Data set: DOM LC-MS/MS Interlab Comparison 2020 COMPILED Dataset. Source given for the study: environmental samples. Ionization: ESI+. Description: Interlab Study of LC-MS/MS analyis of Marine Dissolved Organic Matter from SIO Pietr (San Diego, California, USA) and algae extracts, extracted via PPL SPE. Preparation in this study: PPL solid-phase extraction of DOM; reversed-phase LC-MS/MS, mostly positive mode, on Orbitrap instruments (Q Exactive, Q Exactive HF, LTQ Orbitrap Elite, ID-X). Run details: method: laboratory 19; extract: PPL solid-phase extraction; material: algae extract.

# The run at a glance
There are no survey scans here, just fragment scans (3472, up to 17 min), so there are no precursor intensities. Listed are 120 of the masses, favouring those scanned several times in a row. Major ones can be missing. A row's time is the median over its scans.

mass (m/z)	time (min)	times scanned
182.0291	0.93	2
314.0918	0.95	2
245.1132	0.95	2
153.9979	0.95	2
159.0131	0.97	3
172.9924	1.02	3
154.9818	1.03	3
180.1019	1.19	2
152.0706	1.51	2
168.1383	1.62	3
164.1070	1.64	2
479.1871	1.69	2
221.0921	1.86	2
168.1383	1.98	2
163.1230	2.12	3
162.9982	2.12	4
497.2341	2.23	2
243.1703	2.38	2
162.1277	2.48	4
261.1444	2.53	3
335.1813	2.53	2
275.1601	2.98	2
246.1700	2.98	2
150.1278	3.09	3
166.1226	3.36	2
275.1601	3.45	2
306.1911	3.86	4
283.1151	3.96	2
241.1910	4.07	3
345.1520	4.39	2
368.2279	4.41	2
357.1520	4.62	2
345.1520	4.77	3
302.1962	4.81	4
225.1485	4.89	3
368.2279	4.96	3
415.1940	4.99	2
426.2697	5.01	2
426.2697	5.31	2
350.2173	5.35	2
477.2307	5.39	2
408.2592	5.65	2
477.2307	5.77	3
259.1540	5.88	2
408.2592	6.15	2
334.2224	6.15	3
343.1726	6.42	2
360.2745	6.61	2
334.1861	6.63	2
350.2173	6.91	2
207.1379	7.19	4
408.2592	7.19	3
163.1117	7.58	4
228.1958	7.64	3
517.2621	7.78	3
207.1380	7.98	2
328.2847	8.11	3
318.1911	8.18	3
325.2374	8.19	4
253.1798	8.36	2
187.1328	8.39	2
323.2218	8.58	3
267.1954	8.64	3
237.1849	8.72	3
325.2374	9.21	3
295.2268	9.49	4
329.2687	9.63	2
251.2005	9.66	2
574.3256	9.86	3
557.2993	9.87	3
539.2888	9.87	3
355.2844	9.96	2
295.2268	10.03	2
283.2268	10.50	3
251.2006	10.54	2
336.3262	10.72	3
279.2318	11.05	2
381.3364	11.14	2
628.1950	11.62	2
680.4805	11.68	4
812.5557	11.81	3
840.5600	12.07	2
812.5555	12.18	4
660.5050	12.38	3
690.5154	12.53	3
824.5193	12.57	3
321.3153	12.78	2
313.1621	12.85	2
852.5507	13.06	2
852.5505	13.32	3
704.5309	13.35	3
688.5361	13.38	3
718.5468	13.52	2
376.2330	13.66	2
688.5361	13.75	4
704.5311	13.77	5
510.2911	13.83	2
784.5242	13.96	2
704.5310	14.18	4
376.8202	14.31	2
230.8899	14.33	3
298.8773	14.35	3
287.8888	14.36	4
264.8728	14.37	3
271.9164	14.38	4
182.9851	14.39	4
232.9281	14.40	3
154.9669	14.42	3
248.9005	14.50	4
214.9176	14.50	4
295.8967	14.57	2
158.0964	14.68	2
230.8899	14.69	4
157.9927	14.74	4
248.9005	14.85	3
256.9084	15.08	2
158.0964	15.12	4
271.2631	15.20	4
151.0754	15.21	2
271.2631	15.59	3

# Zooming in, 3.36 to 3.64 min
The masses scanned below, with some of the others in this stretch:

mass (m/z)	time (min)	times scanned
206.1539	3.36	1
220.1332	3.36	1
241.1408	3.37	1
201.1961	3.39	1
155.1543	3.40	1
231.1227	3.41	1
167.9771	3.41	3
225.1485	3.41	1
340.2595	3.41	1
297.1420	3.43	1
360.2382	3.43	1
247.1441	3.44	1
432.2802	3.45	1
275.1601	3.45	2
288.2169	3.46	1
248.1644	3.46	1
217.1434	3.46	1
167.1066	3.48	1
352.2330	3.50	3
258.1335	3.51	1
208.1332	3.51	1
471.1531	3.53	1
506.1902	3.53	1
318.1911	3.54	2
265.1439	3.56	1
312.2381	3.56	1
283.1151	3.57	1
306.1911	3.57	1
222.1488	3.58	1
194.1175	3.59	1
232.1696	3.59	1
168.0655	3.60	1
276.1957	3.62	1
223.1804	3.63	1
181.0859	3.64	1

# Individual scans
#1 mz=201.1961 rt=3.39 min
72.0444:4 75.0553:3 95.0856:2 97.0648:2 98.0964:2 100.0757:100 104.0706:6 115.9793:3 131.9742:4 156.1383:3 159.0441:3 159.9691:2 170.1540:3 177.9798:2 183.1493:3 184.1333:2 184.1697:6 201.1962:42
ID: Likely formula C11H24N2O ([M+H]+, ion C11H25N2O+). (p = 0.97).
Candidates for C11H24N2O [M+H]+, with the chance of each: CCCCCCNCCCNC(C)=O (in silico) 0.12 | CCC(C)C(C)NCCCNC(C)=O (in silico) 0.05 | other 0.83
Fragment ions: m/z 201.1962 precursor | m/z 184.1697 C11H22NO+ (loss of NH3) | m/z 100.0757 C5H10NO+ (loss of C6H15N)

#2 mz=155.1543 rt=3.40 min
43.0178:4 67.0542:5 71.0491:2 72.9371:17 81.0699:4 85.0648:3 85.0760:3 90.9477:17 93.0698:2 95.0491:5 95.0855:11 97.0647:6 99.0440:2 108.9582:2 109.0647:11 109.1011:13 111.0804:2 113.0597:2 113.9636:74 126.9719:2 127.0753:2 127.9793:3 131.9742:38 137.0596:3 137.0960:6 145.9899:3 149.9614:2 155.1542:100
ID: Best ion formula, uncertain: C9H19N2+. This scan alone may not settle the call. Much of the strong signal is not assigned to this ion.

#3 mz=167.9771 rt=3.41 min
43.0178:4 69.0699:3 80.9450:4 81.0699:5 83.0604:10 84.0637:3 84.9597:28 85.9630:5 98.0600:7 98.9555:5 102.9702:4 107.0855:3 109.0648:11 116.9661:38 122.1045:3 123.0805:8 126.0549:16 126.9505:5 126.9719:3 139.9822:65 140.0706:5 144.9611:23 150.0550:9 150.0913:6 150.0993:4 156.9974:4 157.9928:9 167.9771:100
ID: Neutral losses: CO to 139.9822. No confident formula. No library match.

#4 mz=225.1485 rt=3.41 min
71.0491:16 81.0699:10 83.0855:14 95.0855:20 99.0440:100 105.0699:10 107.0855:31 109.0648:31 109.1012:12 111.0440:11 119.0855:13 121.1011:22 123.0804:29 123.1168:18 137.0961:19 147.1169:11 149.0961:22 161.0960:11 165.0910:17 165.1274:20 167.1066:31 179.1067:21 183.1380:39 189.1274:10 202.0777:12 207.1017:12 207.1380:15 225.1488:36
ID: Ion formula C13H21O3+; adduct and structure open. (p = 1.00).
Fragment ions: m/z 225.1488 precursor | m/z 207.1380 C13H19O2+ (loss of H2O) | m/z 189.1274 C13H17O+ (loss of 2 H2O) | m/z 183.1380 C11H19O2+ (loss of C2H2O) | m/z 179.1067 C11H15O2+ (loss of C2H6O) | m/z 167.1066 C10H15O2+ (loss of C3H6O) | m/z 165.1274 C11H17O+ (loss of C2H4O2) | m/z 165.0910 C10H13O2+ (loss of C3H8O) | m/z 161.0960 C11H13O+ | m/z 149.0961 C10H13O+ (loss of C3H8O2) | m/z 147.1169 C11H15+ (loss of C2H6O3) | m/z 119.0855 C9H11+ (loss of C4H10O3) | m/z 111.0440 C6H7O2+ (loss of C7H14O) | m/z 109.1012 C8H13+ (loss of C5H8O3) | m/z 109.0648 C7H9O+ (loss of C6H12O2) | m/z 107.0855 C8H11+ (loss of C5H10O3) | m/z 105.0699 C8H9+ (loss of C5H12O3) | m/z 99.0440 C5H7O2+ (loss of C8H14O) | m/z 95.0855 C7H11+ (loss of C6H10O3) | m/z 83.0855 C6H11+ (loss of C7H10O3) | m/z 81.0699 C6H9+ (loss of C7H12O3) | m/z 71.0491 C4H7O+ (loss of C9H14O2)

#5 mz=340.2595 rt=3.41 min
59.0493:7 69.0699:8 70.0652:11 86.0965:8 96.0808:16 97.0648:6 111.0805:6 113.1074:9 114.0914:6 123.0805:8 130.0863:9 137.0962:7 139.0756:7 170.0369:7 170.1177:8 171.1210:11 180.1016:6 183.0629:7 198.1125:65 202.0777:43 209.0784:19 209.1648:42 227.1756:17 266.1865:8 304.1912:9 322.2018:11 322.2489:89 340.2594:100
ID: Likely formula C18H33N3O3 ([M+H]+, ion C18H34N3O3+). (p = 0.82).
Fragment ions: m/z 340.2594 precursor | m/z 322.2489 C18H32N3O2+ (loss of H2O) | m/z 266.1865 C14H24N3O2+ (loss of C4H10O) | m/z 227.1756 C12H23N2O2+ (loss of C6H11NO) | m/z 209.1648 C12H21N2O+ (loss of C6H13NO2) | m/z 198.1125 C10H16NO3+ (loss of C8H18N2) | m/z 180.1016 C10H14NO2+ (loss of C8H20N2O) | m/z 170.1177 C9H16NO2+ (loss of C9H18N2O) | m/z 139.0756 C8H11O2+ | m/z 130.0863 C6H12NO2+ | m/z 114.0914 C6H12NO+ | m/z 113.1074 C6H13N2+ | m/z 111.0805 C7H11O+ | m/z 97.0648 C6H9O+ | m/z 96.0808 C6H10N+ | m/z 86.0965 C5H12N+ | m/z 70.0652 C4H8N+ | m/z 69.0699 C5H9+ | m/z 59.0493 C3H7O+

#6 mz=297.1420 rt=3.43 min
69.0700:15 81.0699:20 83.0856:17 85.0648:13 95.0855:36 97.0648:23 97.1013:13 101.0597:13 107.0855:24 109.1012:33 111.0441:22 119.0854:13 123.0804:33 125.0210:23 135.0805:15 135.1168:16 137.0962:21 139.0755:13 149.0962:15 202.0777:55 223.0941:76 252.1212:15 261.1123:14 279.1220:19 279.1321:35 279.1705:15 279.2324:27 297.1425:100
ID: Likely formula C12H22N2O5 ([M+Na]+, ion C12H22N2NaO5+). This scan alone may not settle the call. (p = 0.91).
Fragment ions: m/z 297.1425 precursor | m/z 279.1321 C12H20N2NaO4+ (loss of H2O) | m/z 252.1212 C11H19NNaO4+ (loss of CH3NO) | m/z 223.0941 C10H16NaO4+ (loss of C2H6N2O) | m/z 149.0962 C10H13O+ | m/z 139.0755 C8H11O2+ (loss of C4H11N2NaO3) | m/z 135.1168 C10H15+ (loss of C2H7N2NaO5) | m/z 135.0805 C9H11O+ | m/z 125.0210 C4H6NaO3+ (loss of C8H16N2O2) | m/z 119.0854 C9H11+ | m/z 111.0441 C6H7O2+ (loss of C6H15N2NaO3) | m/z 109.1012 C8H13+ (loss of C4H9N2NaO5) | m/z 107.0855 C8H11+ (loss of C4H11N2NaO5) | m/z 101.0597 C5H9O2+ (loss of C7H13N2NaO3) | m/z 97.1013 C7H13+ | m/z 97.0648 C6H9O+ | m/z 95.0855 C7H11+ | m/z 85.0648 C5H9O+ | m/z 83.0856 C6H11+ | m/z 81.0699 C6H9+ | m/z 69.0700 C5H9+

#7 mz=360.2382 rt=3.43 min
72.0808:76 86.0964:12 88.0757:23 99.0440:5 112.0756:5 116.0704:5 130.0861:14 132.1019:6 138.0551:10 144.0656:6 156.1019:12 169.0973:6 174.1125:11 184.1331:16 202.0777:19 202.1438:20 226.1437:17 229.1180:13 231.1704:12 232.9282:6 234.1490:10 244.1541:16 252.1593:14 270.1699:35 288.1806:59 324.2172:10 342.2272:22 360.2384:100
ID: Likely formula C18H33NO6 ([M+H]+, ion C18H34NO6+). This scan alone may not settle the call. (p = 0.80).
Fragment ions: m/z 360.2384 precursor | m/z 342.2272 C18H32NO5+ (loss of H2O) | m/z 324.2172 C18H30NO4+ (loss of 2 H2O) | m/z 288.1806 C14H26NO5+ (loss of C4H8O) | m/z 270.1699 C14H24NO4+ (loss of C4H10O2) | m/z 244.1541 C12H22NO4+ (loss of C6H12O2) | m/z 226.1437 C12H20NO3+ (loss of C6H14O3) | m/z 202.1438 C10H20NO3+ (loss of C8H14O3) | m/z 184.1331 C10H18NO2+ (loss of C8H16O4) | m/z 174.1125 C8H16NO3+ (loss of C10H18O3) | m/z 156.1019 C8H14NO2+ | m/z 144.0656 C6H10NO3+ | m/z 138.0551 C7H8NO2+ | m/z 132.1019 C6H14NO2+ | m/z 130.0861 C6H12NO2+ | m/z 116.0704 C5H10NO2+ | m/z 112.0756 C6H10NO+ | m/z 99.0440 C5H7O2+ | m/z 88.0757 C4H10NO+ | m/z 86.0964 C5H12N+ | m/z 72.0808 C4H10N+

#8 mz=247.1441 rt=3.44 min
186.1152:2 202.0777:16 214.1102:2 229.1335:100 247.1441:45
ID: Ion formula C14H19N2O2+; adduct and structure open. (p = 1.00).
Fragment ions: m/z 247.1441 precursor | m/z 229.1335 C14H17N2O+ (loss of H2O)

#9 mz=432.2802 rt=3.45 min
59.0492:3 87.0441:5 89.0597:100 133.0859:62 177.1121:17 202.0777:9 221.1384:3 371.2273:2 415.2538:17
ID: [M+NH4]+ of C18H38O10, probably Nonaethylene glycol, OCCOCCOCCOCCOCCOCCOCCOCCOCCO. (p = 0.88).
Candidates for C18H38O10 [M+NH4]+, with the chance of each: Nonaethylene glycol, OCCOCCOCCOCCOCCOCCOCCOCCOCCO 0.88 | other 0.12
Fragment ions: m/z 415.2538 C18H39O10+ (loss of NH3) | m/z 177.1121 C8H17O4+ from *CCOCCOCCOCCO | m/z 133.0859 C6H13O3+ from *CCOCCOCCO | m/z 89.0597 C4H9O2+ from *CCOCCO | m/z 87.0441 C4H7O2+

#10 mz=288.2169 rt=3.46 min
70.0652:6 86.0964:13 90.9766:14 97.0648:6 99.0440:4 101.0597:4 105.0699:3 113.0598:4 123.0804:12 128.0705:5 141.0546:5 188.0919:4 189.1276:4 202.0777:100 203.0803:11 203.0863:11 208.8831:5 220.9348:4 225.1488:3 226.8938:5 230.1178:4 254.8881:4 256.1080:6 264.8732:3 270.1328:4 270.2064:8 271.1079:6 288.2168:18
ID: Best ion formula, uncertain: C15H30NO4+. This spectrum alone may not be enough to confirm it. Much of the strong signal is not assigned to this ion.

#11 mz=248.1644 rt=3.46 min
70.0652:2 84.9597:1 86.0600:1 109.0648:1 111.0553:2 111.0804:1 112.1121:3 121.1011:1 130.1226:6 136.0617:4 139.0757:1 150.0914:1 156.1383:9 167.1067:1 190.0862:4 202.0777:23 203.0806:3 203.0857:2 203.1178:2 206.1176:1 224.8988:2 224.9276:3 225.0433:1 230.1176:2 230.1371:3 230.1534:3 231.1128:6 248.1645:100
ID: Likely formula C15H21NO2 ([M+H]+, ion C15H22NO2+).

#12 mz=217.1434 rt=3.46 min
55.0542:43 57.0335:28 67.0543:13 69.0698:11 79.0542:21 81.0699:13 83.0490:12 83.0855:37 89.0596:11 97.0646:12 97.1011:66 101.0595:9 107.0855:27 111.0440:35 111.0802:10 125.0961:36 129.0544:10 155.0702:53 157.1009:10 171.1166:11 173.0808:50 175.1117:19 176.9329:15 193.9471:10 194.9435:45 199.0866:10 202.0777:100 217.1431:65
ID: Ion formula C11H21O4+; adduct and structure open. (p = 1.00).
Fragment ions: m/z 217.1431 precursor | m/z 173.0808 C8H13O4+ (loss of C3H8) | m/z 155.0702 C8H11O3+ | m/z 129.0544 C6H9O3+ (loss of C5H12O) | m/z 111.0802 C7H11O+ (loss of C4H10O3) | m/z 111.0440 C6H7O2+ | m/z 107.0855 C8H11+ | m/z 101.0595 C5H9O2+ (loss of C6H12O2) | m/z 97.1011 C7H13+ (loss of C4H8O4) | m/z 97.0646 C6H9O+ (loss of C5H12O3) | m/z 89.0596 C4H9O2+ (loss of C7H12O2) | m/z 83.0855 C6H11+ (loss of C5H10O4) | m/z 83.0490 C5H7O+ (loss of C6H14O3) | m/z 81.0699 C6H9+ (loss of C5H12O4) | m/z 79.0542 C6H7+ | m/z 69.0698 C5H9+ (loss of C6H12O4) | m/z 67.0543 C5H7+ (loss of C6H14O4) | m/z 57.0335 C3H5O+ (loss of C8H16O3) | m/z 55.0542 C4H7+ (loss of C7H14O4)

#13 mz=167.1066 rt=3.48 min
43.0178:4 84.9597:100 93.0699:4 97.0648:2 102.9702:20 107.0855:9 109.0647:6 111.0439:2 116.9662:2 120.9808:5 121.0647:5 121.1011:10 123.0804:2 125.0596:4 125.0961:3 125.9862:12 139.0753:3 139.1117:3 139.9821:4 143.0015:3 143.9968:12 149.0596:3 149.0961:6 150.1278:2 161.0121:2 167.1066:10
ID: Best ion formula, uncertain: C10H15O2+. Much of the strong signal is not assigned to this ion.

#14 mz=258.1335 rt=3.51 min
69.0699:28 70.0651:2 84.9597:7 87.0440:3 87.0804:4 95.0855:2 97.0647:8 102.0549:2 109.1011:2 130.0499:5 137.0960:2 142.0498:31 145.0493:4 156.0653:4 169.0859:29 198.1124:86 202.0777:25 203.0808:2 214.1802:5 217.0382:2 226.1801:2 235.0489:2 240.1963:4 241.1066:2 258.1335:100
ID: Ion formula C12H20NO5+; adduct and structure open. (p = 0.99).
Fragment ions: m/z 258.1335 precursor | m/z 198.1124 C10H16NO3+ (loss of C2H4O2) | m/z 169.0859 C9H13O3+ (loss of C3H7NO2) | m/z 156.0653 C7H10NO3+ (loss of C5H10O2) | m/z 145.0493 C6H9O4+ (loss of C6H11NO) | m/z 142.0498 C6H8NO3+ (loss of C6H12O2) | m/z 130.0499 C5H8NO3+ (loss of C7H12O2) | m/z 97.0647 C6H9O+ (loss of C6H11NO4) | m/z 87.0804 C5H11O+ (loss of C7H9NO4) | m/z 69.0699 C5H9+ (loss of C7H11NO5)

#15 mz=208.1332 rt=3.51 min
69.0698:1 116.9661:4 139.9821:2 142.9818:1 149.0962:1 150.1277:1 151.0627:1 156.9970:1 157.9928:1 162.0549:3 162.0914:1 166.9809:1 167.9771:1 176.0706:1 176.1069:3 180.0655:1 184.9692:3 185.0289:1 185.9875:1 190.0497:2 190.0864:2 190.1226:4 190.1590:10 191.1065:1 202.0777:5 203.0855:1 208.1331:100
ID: Best ion formula, uncertain: C12H18NO2+.

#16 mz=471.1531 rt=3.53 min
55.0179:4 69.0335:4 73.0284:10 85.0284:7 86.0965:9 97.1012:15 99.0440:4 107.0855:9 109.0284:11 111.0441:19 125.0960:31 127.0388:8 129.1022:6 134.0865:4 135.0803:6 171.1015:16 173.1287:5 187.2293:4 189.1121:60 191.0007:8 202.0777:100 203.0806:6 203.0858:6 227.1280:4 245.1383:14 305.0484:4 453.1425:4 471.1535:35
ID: Tentatively the lipid SQMG 9:1;O2 (C18H32O13S, [M+H-H2O]+). (p = 0.72).
Fragment ions: m/z 471.1535 precursor | m/z 453.1425 C18H29O11S+ (loss of H2O) | m/z 245.1383 C12H21O5+ | m/z 203.0858 C16H11+ | m/z 191.0007 C6H7O5S+ | m/z 189.1121 C9H17O4+ | m/z 171.1015 C9H15O3+ | m/z 135.0803 C9H11O+ | m/z 127.0388 C6H7O3+ | m/z 111.0441 C6H7O2+ | m/z 109.0284 C6H5O2+ | m/z 107.0855 C8H11+ | m/z 99.0440 C5H7O2+ | m/z 97.1012 C7H13+ | m/z 85.0284 C4H5O2+ | m/z 73.0284 C3H5O2+ | m/z 69.0335 C4H5O+ | m/z 55.0179 C3H3O+

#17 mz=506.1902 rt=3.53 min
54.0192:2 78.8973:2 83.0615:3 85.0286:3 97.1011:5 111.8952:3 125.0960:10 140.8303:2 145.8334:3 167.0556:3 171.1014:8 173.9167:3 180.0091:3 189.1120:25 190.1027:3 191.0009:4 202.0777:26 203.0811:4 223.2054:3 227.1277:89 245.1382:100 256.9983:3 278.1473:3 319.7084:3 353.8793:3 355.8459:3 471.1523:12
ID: Comes out with scan 16, and the two masses fit one molecule, C18H32O13S, as [M+H-H2O]+ there and [M+NH4]+ here. Tentatively the lipid SQMG 9:1;O2 (C18H32O13S, [M+NH4]+). (p = 0.55).
Fragment ions: m/z 471.1523 C18H31O12S+ (loss of H2O + NH3) | m/z 245.1382 C12H21O5+ | m/z 227.1277 C12H19O4+ | m/z 189.1120 C9H17O4+ | m/z 171.1014 C9H15O3+ | m/z 97.1011 C7H13+

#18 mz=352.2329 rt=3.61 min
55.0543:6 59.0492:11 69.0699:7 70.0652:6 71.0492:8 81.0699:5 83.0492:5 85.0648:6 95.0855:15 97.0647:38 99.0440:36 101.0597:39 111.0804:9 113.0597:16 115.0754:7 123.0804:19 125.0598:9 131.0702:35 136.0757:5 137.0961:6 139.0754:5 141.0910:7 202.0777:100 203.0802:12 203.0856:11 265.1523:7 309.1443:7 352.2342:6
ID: Likely formula C16H30O7 ([M+NH4]+, ion C16H34NO7+). (p = 0.90). Likely class: Organooxygen compounds.
Fragment ions: m/z 352.2342 precursor | m/z 141.0910 C8H13O2+ | m/z 139.0754 C8H11O2+ | m/z 131.0702 C6H11O3+ | m/z 125.0598 C7H9O2+ | m/z 115.0754 C6H11O2+ | m/z 113.0597 C6H9O2+ | m/z 111.0804 C7H11O+ | m/z 101.0597 C5H9O2+ | m/z 99.0440 C5H7O2+ | m/z 97.0647 C6H9O+ | m/z 95.0855 C7H11+ | m/z 85.0648 C5H9O+ | m/z 83.0492 C5H7O+ | m/z 81.0699 C6H9+ | m/z 71.0492 C4H7O+ | m/z 69.0699 C5H9+ | m/z 59.0492 C3H7O+ | m/z 55.0543 C4H7+

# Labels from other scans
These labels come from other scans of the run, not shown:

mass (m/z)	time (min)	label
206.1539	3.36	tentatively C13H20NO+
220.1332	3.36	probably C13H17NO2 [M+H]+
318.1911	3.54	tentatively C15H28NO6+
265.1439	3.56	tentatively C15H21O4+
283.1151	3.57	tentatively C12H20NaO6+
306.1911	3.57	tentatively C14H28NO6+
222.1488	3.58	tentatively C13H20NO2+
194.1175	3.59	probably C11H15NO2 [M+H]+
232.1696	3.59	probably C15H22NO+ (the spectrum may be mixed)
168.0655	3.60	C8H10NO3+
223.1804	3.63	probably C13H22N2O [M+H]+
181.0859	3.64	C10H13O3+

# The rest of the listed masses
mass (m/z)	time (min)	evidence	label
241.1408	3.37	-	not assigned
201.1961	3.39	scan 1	probably C11H24N2O [M+H]+
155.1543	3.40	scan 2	tentatively C9H19N2+ (the spectrum may be mixed)
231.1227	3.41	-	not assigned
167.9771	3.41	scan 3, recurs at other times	not assigned (perhaps background, or a peak's tail)
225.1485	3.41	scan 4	C13H21O3+
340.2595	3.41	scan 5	probably C18H33N3O3 [M+H]+
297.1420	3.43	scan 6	probably C12H22N2O5 [M+Na]+
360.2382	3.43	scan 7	probably C18H33NO6 [M+H]+
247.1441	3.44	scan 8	C14H19N2O2+
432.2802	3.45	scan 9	likely Nonaethylene glycol, C18H38O10 [M+NH4]+, usually a lab contaminant
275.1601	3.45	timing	probably [M+H]+ of the molecule that gives 297.1420 (C12H22N2O5)
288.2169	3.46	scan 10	tentatively C15H30NO4+ (the spectrum may be mixed)
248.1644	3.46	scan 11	probably C15H21NO2 [M+H]+
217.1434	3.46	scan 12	C11H21O4+
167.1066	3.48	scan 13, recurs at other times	tentatively C10H15O2+ (the spectrum may be mixed) (perhaps background, or a peak's tail)
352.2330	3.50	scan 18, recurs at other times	probably C16H30O7 [M+NH4]+ (perhaps background, or a peak's tail)
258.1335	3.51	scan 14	C12H20NO5+
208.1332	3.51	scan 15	tentatively C12H18NO2+
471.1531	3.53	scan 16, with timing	probably [M+H-H2O]+ of the molecule that gives 506.1902 (tentatively SQMG 9:1;O2)
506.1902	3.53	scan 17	tentatively SQMG 9:1;O2, C18H32O13S [M+NH4]+
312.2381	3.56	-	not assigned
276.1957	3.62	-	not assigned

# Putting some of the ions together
- At 3.43 min, 2 masses probably come from one molecule, C12H22N2O5: 297.1420 [M+Na]+ and 275.1601 [M+H]+.
- At 3.53 min, 2 masses probably come from one molecule, tentatively SQMG 9:1;O2 (C18H32O13S): 506.1902 [M+NH4]+ and 471.1531 [M+H-H2O]+.